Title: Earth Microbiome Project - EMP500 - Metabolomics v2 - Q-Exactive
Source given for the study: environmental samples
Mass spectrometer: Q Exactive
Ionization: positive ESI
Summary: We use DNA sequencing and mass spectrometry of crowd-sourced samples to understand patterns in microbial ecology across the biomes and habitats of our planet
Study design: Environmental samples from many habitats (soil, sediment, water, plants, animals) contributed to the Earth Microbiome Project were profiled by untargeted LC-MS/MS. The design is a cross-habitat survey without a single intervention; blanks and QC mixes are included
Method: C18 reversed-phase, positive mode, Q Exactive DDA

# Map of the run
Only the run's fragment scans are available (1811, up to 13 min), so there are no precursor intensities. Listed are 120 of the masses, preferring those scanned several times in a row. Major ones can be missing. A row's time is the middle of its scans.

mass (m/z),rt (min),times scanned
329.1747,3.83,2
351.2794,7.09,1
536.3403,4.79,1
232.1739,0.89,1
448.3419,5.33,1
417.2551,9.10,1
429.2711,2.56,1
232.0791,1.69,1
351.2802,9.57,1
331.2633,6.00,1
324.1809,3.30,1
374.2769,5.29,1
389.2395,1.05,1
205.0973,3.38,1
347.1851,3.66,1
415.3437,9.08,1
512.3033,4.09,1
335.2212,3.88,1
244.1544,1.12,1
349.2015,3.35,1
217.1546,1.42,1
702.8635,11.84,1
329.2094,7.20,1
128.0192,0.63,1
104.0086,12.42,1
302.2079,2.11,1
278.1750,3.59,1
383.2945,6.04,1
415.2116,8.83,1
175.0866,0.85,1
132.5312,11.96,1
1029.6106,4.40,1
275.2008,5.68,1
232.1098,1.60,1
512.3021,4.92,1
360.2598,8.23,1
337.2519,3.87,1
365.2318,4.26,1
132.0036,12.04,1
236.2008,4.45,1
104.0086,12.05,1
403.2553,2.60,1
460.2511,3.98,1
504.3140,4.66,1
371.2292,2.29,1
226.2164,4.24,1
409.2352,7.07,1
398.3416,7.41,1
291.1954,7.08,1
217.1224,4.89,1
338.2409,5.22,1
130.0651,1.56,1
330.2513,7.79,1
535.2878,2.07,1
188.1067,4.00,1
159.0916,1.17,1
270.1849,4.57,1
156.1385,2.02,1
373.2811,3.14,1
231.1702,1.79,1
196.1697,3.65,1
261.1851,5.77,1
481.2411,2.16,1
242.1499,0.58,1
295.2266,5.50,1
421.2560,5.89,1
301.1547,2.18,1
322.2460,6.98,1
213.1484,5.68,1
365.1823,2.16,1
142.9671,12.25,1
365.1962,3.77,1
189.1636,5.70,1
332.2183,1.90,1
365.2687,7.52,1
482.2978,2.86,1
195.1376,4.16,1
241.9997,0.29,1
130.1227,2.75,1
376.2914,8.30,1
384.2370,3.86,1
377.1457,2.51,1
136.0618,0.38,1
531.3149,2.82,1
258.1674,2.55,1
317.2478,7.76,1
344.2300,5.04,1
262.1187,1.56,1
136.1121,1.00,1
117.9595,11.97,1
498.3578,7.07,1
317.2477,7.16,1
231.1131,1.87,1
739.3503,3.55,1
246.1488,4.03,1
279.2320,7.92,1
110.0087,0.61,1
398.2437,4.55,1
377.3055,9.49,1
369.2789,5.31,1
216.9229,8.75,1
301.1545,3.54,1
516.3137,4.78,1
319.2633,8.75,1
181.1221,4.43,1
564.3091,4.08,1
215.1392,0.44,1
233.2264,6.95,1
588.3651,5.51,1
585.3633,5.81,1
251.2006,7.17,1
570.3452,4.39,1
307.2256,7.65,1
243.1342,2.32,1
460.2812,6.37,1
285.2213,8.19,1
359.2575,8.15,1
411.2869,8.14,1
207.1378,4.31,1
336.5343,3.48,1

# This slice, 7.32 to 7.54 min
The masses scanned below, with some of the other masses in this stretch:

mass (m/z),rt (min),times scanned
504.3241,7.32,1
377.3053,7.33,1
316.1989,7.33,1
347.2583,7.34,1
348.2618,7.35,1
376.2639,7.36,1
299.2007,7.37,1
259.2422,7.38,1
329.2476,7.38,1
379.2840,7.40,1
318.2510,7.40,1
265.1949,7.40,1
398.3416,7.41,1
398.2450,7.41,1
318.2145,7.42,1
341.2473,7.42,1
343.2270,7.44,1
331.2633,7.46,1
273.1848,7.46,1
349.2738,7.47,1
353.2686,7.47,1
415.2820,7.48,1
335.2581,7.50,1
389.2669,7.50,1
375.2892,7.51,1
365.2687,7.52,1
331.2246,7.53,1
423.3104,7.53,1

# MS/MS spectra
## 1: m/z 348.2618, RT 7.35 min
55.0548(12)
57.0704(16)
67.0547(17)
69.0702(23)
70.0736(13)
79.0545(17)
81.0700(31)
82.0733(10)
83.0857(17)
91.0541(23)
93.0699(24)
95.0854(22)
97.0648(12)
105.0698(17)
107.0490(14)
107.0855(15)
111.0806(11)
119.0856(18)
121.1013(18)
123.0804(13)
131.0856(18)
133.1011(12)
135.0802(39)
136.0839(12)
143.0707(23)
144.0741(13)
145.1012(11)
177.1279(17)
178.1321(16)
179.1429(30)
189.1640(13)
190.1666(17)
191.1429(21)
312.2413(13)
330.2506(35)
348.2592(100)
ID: Best ion formula, uncertain: C22H35O3+. What was isolated is the M+1 isotope of that ion.

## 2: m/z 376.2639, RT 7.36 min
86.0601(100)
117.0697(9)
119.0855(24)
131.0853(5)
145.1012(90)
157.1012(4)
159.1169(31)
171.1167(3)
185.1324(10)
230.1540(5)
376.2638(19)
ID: Best ion formula, uncertain: C26H34NO+.
Fragment ions:
  86.0601: C4H8NO+
  117.0697: C9H9+
  119.0855: C9H11+
  157.1012: C12H13+
  159.1169: C12H15+
  185.1324: C14H17+ loss of C12H17NO
  230.1540: C15H20NO+ loss of C11H14
  376.2638: precursor

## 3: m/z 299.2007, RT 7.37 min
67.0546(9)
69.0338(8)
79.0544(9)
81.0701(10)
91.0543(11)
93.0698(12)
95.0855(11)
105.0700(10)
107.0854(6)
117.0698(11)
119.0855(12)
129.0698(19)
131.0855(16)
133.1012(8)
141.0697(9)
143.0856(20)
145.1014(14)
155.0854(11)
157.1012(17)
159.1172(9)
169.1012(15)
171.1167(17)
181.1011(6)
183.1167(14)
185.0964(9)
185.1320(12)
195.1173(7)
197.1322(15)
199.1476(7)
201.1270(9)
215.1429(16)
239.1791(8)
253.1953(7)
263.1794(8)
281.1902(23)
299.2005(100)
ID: Composition C20H27O2+; not identified further.
Fragment ions:
  67.0546: C5H7+
  69.0338: C4H5O+
  79.0544: C6H7+
  81.0701: C6H9+
  91.0543: C7H7+
  93.0698: C7H9+
  95.0855: C7H11+
  105.0700: C8H9+ loss of C12H18O2
  107.0854: C8H11+ loss of C12H16O2
  117.0698: C9H9+ loss of C11H18O2
  119.0855: C9H11+ loss of C11H16O2
  129.0698: C10H9+ loss of C10H18O2
  141.0697: C11H9+ loss of C9H18O2
  143.0856: C11H11+ loss of C9H16O2
  155.0854: C12H11+ loss of C8H16O2
  157.1012: C12H13+ loss of C8H14O2
  159.1172: C12H15+ loss of C8H12O2
  169.1012: C13H13+ loss of C7H14O2
  171.1167: C13H15+ loss of C7H12O2
  181.1011: C14H13+ loss of C6H14O2
  183.1167: C14H15+ loss of C6H12O2
  185.0964: C13H13O+ loss of C7H14O
  185.1320: C14H17+ loss of C6H10O2
  195.1173: C15H15+ loss of C5H12O2
  197.1322: C15H17+ loss of C5H10O2
  199.1476: C15H19+ loss of C5H8O2
  201.1270: C14H17O+ loss of C6H10O
  215.1429: C15H19O+ loss of C5H8O
  239.1791: C18H23+ loss of C2H4O2
  253.1953: C19H25+ loss of CH2O2
  263.1794: C20H23+ loss of 2 H2O
  281.1902: C20H25O+ loss of H2O
  299.2005: precursor

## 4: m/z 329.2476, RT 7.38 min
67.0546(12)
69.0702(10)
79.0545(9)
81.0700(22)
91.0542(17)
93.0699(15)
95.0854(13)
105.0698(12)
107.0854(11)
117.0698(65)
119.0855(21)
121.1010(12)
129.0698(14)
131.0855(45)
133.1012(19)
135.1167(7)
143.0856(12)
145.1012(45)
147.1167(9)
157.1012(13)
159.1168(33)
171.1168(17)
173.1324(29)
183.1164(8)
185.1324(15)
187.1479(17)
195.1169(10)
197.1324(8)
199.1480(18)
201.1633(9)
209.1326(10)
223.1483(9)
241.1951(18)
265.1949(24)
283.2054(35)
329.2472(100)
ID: Composition C22H33O2+; not identified further.
Fragment ions:
  67.0546: C5H7+
  69.0702: C5H9+
  79.0545: C6H7+
  81.0700: C6H9+
  91.0542: C7H7+
  93.0699: C7H9+
  95.0854: C7H11+
  105.0698: C8H9+
  107.0854: C8H11+
  117.0698: C9H9+
  119.0855: C9H11+
  121.1010: C9H13+
  129.0698: C10H9+
  135.1167: C10H15+ loss of C12H18O2
  143.0856: C11H11+ loss of C11H22O2
  147.1167: C11H15+ loss of C11H18O2
  157.1012: C12H13+ loss of C10H20O2
  159.1168: C12H15+ loss of C10H18O2
  171.1168: C13H15+ loss of C9H18O2
  173.1324: C13H17+ loss of C9H16O2
  183.1164: C14H15+ loss of C8H18O2
  185.1324: C14H17+ loss of C8H16O2
  187.1479: C14H19+ loss of C8H14O2
  197.1324: C15H17+ loss of C7H16O2
  199.1480: C15H19+ loss of C7H14O2
  201.1633: C15H21+ loss of C7H12O2
  241.1951: C18H25+ loss of C4H8O2
  265.1949: C20H25+
  283.2054: C20H27O+ loss of C2H6O
  329.2472: precursor

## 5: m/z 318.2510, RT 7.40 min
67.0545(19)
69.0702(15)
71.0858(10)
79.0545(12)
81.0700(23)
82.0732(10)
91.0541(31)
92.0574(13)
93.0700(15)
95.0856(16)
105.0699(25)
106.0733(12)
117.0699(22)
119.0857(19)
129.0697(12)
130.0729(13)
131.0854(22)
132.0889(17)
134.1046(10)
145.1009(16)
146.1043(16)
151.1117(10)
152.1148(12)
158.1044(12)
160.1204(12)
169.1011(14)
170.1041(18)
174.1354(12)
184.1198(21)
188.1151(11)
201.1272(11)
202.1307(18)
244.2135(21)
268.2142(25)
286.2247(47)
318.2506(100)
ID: Composition C21H33O2+; not identified further. What was isolated is the M+1 isotope of that ion.

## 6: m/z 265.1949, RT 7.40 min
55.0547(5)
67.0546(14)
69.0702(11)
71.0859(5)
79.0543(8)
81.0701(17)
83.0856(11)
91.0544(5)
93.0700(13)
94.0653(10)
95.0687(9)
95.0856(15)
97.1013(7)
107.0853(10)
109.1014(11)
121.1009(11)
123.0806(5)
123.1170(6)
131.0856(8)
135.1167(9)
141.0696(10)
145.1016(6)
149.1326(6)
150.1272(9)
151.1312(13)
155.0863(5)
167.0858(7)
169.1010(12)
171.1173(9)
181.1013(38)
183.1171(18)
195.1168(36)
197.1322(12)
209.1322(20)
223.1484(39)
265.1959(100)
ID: Composition C20H25+; not identified further.
Fragment ions:
  55.0547: C4H7+
  67.0546: C5H7+ loss of C15H18
  69.0702: C5H9+ loss of C15H16
  71.0859: C5H11+ loss of C15H14
  79.0543: C6H7+ loss of C14H18
  81.0701: C6H9+ loss of C14H16
  83.0856: C6H11+ loss of C14H14
  91.0544: C7H7+ loss of C13H18
  93.0700: C7H9+ loss of C13H16
  95.0856: C7H11+ loss of C13H14
  97.1013: C7H13+ loss of C13H12
  107.0853: C8H11+ loss of C12H14
  109.1014: C8H13+ loss of C12H12
  121.1009: C9H13+ loss of C11H12
  123.1170: C9H15+ loss of C11H10
  135.1167: C10H15+ loss of C10H10
  141.0696: C11H9+ loss of C9H16
  149.1326: C11H17+ loss of C9H8
  155.0863: C12H11+ loss of C8H14
  167.0858: C13H11+ loss of C7H14
  169.1010: C13H13+ loss of C7H12
  171.1173: C13H15+ loss of C7H10
  181.1013: C14H13+ loss of C6H12
  183.1171: C14H15+ loss of C6H10
  195.1168: C15H15+ loss of C5H10
  197.1322: C15H17+ loss of C5H8
  209.1322: C16H17+ loss of C4H8
  223.1484: C17H19+ loss of C3H6
  265.1959: precursor

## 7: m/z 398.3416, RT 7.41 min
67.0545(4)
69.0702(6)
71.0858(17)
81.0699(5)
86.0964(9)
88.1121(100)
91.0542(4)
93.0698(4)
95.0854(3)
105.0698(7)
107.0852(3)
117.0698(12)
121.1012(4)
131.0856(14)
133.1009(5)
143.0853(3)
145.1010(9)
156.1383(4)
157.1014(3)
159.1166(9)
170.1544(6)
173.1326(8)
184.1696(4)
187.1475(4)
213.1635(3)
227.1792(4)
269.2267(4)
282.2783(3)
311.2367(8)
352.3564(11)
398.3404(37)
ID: C27H43NO, [M+H]+: *NCCCCC with * = one 22:6 acyl chain or an isomer (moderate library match).
Fragment ions:
  67.0545: C5H7+
  69.0702: C5H9+
  71.0858: C5H11+
  81.0699: C6H9+
  86.0964: C5H12N+
  88.1121: C5H14N+
  91.0542: C7H7+
  93.0698: C7H9+
  95.0854: C7H11+
  105.0698: C8H9+
  107.0852: C8H11+
  117.0698: C9H9+
  121.1012: C9H13+
  143.0853: C11H11+
  156.1383: C9H18NO+
  157.1014: C12H13+
  159.1166: C12H15+
  173.1326: C13H17+
  187.1475: C14H19+
  398.3404: precursor

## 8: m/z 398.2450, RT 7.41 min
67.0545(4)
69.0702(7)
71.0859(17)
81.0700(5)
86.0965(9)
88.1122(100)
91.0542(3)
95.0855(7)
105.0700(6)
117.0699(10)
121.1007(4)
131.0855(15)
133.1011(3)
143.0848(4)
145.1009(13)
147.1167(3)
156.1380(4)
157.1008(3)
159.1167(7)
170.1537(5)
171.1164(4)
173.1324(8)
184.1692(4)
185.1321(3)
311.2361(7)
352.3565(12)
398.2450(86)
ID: Tentatively CCCCCCCCCCCCCC(=O)Nc1ccc(CP(=O)(O)O)cc1 or a related isomer (C21H36NO4P, [M+H]+). A better scan would help confirm this.
Fragment ions:
  67.0545: C5H7+
  69.0702: C5H9+
  71.0859: C5H11+
  81.0700: C6H9+
  86.0965: C5H12N+
  88.1122: C5H14N+
  95.0855: C7H11+
  105.0700: C8H9+
  117.0699: C9H9+
  121.1007: C9H13+
  159.1167: C12H15+
  170.1537: C10H20NO+
  173.1324: C13H17+
  184.1692: C11H22NO+
  398.2450: precursor

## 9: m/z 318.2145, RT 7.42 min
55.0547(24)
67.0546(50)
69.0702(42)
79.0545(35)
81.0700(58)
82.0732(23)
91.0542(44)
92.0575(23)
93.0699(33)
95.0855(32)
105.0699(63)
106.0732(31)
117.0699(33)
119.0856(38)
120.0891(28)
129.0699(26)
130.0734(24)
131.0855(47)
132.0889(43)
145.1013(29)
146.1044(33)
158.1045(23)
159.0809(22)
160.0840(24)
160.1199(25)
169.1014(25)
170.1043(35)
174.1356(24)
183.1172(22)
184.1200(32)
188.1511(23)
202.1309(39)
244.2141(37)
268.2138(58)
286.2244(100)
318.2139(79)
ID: Best ion formula, uncertain: C20H29O3+. What was isolated is the M+1 isotope of that ion.

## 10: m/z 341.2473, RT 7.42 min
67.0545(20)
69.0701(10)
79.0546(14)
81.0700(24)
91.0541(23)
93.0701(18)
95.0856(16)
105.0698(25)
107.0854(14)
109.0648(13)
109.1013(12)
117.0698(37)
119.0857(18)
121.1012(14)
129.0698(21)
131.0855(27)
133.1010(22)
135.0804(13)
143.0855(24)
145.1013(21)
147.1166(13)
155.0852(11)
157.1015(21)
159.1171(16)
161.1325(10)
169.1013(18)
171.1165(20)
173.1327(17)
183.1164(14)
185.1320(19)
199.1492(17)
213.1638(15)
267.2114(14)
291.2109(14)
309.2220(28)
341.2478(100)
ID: Tentatively the lipid FA 22:6;O methyl ester (C23H34O3, [M+H-H2O]+).
Fragment ions:
  67.0545: C5H7+
  69.0701: C5H9+
  79.0546: C6H7+
  81.0700: C6H9+
  91.0541: C7H7+
  93.0701: C7H9+
  95.0856: C7H11+
  105.0698: C8H9+
  107.0854: C8H11+
  109.0648: C7H9O+
  109.1013: C8H13+
  117.0698: C9H9+
  119.0857: C9H11+
  121.1012: C9H13+
  129.0698: C10H9+
  135.0804: C9H11O+
  143.0855: C11H11+ loss of C12H22O2
  147.1166: C11H15+ loss of C12H18O2
  155.0852: C12H11+ loss of C11H22O2
  157.1015: C12H13+ loss of C11H20O2
  159.1171: C12H15+ loss of C11H18O2
  161.1325: C12H17+ loss of C11H16O2
  169.1013: C13H13+ loss of C10H20O2
  171.1165: C13H15+ loss of C10H18O2
  173.1327: C13H17+ loss of C10H16O2
  183.1164: C14H15+ loss of C9H18O2
  185.1320: C14H17+ loss of C9H16O2
  213.1638: C16H21+ loss of C7H12O2
  267.2114: C20H27+ loss of C3H6O2
  291.2109: C22H27+
  309.2220: C22H29O+ loss of CH4O
  341.2478: precursor

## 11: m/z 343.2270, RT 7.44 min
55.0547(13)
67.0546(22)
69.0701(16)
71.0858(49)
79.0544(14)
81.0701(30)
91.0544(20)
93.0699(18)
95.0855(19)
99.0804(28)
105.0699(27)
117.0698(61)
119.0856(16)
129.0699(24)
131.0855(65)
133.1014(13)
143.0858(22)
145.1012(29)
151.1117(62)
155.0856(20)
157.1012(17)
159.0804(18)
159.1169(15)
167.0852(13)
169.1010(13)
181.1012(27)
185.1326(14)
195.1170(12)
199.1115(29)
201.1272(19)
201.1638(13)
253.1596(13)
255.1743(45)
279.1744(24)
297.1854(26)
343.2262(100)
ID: Composition C22H31O3+; not identified further.
Fragment ions:
  55.0547: C4H7+
  67.0546: C5H7+
  69.0701: C5H9+
  71.0858: C5H11+
  79.0544: C6H7+
  81.0701: C6H9+
  91.0544: C7H7+
  93.0699: C7H9+
  95.0855: C7H11+
  99.0804: C6H11O+
  105.0699: C8H9+
  117.0698: C9H9+
  119.0856: C9H11+
  129.0699: C10H9+
  143.0858: C11H11+
  151.1117: C10H15O+ loss of C12H16O2
  155.0856: C12H11+ loss of C10H20O3
  157.1012: C12H13+ loss of C10H18O3
  159.0804: C11H11O+ loss of C11H20O2
  159.1169: C12H15+ loss of C10H16O3
  167.0852: C13H11+ loss of C9H20O3
  169.1010: C13H13+ loss of C9H18O3
  181.1012: C14H13+ loss of C8H18O3
  185.1326: C14H17+ loss of C8H14O3
  195.1170: C15H15+ loss of C7H16O3
  199.1115: C14H15O+ loss of C8H16O2
  201.1272: C14H17O+ loss of C8H14O2
  201.1638: C15H21+ loss of C7H10O3
  253.1596: C18H21O+ loss of C4H10O2
  255.1743: C18H23O+ loss of C4H8O2
  279.1744: C20H23O+
  297.1854: C20H25O2+ loss of C2H6O
  343.2262: precursor
Structure candidates for C22H32O4 [M+H-H2O]+, most likely first:
  Iloprost, CC#CCC(C)C(O)C=CC1C(O)CC2CC(=CCCCC(=O)O)CC21: 11%
  not listed: 89%

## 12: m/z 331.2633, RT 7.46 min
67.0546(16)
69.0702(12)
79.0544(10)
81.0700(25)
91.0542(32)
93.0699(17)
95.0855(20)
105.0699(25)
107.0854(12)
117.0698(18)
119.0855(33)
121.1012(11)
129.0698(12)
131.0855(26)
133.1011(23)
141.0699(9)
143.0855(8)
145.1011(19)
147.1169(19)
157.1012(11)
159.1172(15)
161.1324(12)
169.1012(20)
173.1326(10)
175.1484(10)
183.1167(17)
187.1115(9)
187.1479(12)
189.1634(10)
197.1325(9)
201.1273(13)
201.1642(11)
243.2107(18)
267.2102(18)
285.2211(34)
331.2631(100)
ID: Ion C22H35O2+, likely [M+H]+ of C22H34O2; structure open. Likely class: Fatty Acyls.
Fragment ions:
  67.0546: C5H7+
  69.0702: C5H9+
  79.0544: C6H7+
  81.0700: C6H9+
  91.0542: C7H7+
  93.0699: C7H9+
  95.0855: C7H11+
  105.0699: C8H9+
  107.0854: C8H11+
  117.0698: C9H9+
  119.0855: C9H11+
  121.1012: C9H13+
  129.0698: C10H9+
  141.0699: C11H9+
  143.0855: C11H11+ loss of C11H24O2
  147.1169: C11H15+ loss of C11H20O2
  157.1012: C12H13+ loss of C10H22O2
  159.1172: C12H15+ loss of C10H20O2
  161.1324: C12H17+ loss of C10H18O2
  169.1012: C13H13+
  173.1326: C13H17+ loss of C9H18O2
  175.1484: C13H19+ loss of C9H16O2
  187.1115: C13H15O+ loss of C9H20O
  187.1479: C14H19+ loss of C8H16O2
  189.1634: C14H21+ loss of C8H14O2
  201.1273: C14H17O+ loss of C8H18O
  201.1642: C15H21+ loss of C7H14O2
  243.2107: C18H27+ loss of C4H8O2
  267.2102: C20H27+
  285.2211: C20H29O+ loss of C2H6O
  331.2631: precursor

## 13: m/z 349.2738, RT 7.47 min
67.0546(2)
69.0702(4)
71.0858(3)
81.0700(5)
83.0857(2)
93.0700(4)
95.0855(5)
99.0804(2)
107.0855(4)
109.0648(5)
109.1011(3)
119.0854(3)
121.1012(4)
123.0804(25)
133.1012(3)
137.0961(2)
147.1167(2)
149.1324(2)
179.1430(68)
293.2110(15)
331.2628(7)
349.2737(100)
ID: Ion C22H37O3+, likely [M+H]+ of C22H36O3; structure open.
Fragment ions:
  69.0702: C5H9+
  71.0858: C5H11+
  81.0700: C6H9+
  93.0700: C7H9+
  95.0855: C7H11+
  107.0855: C8H11+
  109.0648: C7H9O+
  109.1011: C8H13+
  119.0854: C9H11+
  121.1012: C9H13+
  123.0804: C8H11O+
  179.1430: C12H19O+ loss of C10H18O2
  293.2110: C18H29O3+ loss of C4H8
  331.2628: C22H35O2+ loss of H2O
  349.2737: precursor
Structure candidates for C22H36O3 [M+H]+, most likely first:
  12,15-Epoxy-13,14-dimethyleicosa-10,12,14-trienoic acid, CCCCCc1oc(C=CCCCCCCCCC(=O)O)c(C)c1C: 38%
  not listed: 62%

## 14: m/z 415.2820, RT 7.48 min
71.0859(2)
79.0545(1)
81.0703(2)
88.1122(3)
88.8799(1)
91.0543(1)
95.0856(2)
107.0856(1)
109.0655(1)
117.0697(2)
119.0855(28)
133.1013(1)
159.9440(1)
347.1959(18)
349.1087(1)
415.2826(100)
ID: Ion C24H40NaO4+, likely [M+Na]+ of C24H40O4; structure open.
Fragment ions:
  71.0859: C5H11+
  79.0545: C6H7+
  81.0703: C6H9+
  91.0543: C7H7+
  95.0856: C7H11+
  107.0856: C8H11+
  109.0655: C7H9O+
  117.0697: C9H9+
  119.0855: C9H11+
  415.2826: precursor
Structure candidates for C24H40O4 [M+Na]+, most likely first:
  ChenoDeoxyCholic acid, CC(CCC(=O)O)C1CCC2C3C(O)CC4CC(O)CCC4(C)C3CCC12C: 7%
  Deoxycholic acid, CC(CCC(=O)O)C1CCC2C3CCC4CC(O)CCC4(C)C3CC(O)C12C: 6%
  not listed: 87%

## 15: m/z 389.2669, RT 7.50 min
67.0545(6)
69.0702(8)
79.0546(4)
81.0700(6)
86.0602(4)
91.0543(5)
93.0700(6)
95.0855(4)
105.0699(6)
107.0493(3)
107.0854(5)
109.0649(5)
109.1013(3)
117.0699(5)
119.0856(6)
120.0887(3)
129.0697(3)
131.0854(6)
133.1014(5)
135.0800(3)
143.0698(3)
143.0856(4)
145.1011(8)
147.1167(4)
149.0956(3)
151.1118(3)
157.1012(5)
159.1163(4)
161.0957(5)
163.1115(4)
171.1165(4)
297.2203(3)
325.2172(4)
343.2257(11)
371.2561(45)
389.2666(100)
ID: Ion C22H38NaO4+, likely [M+Na]+ of C22H38O4; structure open. This ion alone may not settle the call.
Fragment ions:
  67.0545: C5H7+
  69.0702: C5H9+
  79.0546: C6H7+
  81.0700: C6H9+
  91.0543: C7H7+
  93.0700: C7H9+
  95.0855: C7H11+
  105.0699: C8H9+
  107.0493: C7H7O+
  107.0854: C8H11+
  109.0649: C7H9O+
  109.1013: C8H13+
  117.0699: C9H9+
  119.0856: C9H11+
  129.0697: C10H9+
  135.0800: C9H11O+
  143.0698: C7H11O3+
  143.0856: C11H11+
  147.1167: C11H15+
  149.0956: C10H13O+
  151.1118: C10H15O+
  157.1012: C12H13+
  159.1163: C12H15+
  161.0957: C11H13O+
  163.1115: C11H15O+
  171.1165: C13H15+
  297.2203: C21H29O+
  371.2561: C22H36NaO3+ loss of H2O
  389.2666: precursor

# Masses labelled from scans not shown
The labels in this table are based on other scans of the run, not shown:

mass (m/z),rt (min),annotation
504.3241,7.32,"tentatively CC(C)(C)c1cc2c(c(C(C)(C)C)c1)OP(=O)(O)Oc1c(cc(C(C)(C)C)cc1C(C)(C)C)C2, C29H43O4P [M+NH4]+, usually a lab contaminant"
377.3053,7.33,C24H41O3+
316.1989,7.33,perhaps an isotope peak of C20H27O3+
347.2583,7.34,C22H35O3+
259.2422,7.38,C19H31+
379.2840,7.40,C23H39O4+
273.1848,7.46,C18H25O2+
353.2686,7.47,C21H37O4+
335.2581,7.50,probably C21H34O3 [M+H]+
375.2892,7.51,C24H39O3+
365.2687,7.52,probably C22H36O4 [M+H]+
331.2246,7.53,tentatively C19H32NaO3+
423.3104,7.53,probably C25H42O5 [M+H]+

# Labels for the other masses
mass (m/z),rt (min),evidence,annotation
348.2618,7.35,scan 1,perhaps an isotope peak of C22H35O3+
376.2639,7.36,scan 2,tentatively C26H34NO+
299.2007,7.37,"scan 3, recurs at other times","C20H27O2+ (perhaps background, or a peak's tail)"
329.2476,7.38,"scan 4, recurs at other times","C22H33O2+ (perhaps background, or a peak's tail)"
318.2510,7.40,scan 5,perhaps an isotope peak of C21H33O2+
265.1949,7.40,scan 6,C20H25+
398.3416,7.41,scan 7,probably C27H43NO [M+H]+
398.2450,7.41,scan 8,"tentatively CCCCCCCCCCCCCC(=O)Nc1ccc(CP(=O)(O)O)cc1 or an isomer, C21H36NO4P [M+H]+"
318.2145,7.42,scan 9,perhaps an isotope peak of C20H29O3+
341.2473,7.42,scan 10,"tentatively FA 22:6;O methyl ester, C23H34O3 [M+H-H2O]+"
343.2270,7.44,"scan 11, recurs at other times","C22H31O3+ (perhaps background, or a peak's tail)"
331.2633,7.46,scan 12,probably C22H34O2 [M+H]+
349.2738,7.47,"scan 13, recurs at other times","probably C22H36O3 [M+H]+ (perhaps background, or a peak's tail)"
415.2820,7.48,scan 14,probably C24H40O4 [M+Na]+
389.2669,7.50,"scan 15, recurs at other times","probably C22H38O4 [M+Na]+ (perhaps background, or a peak's tail)"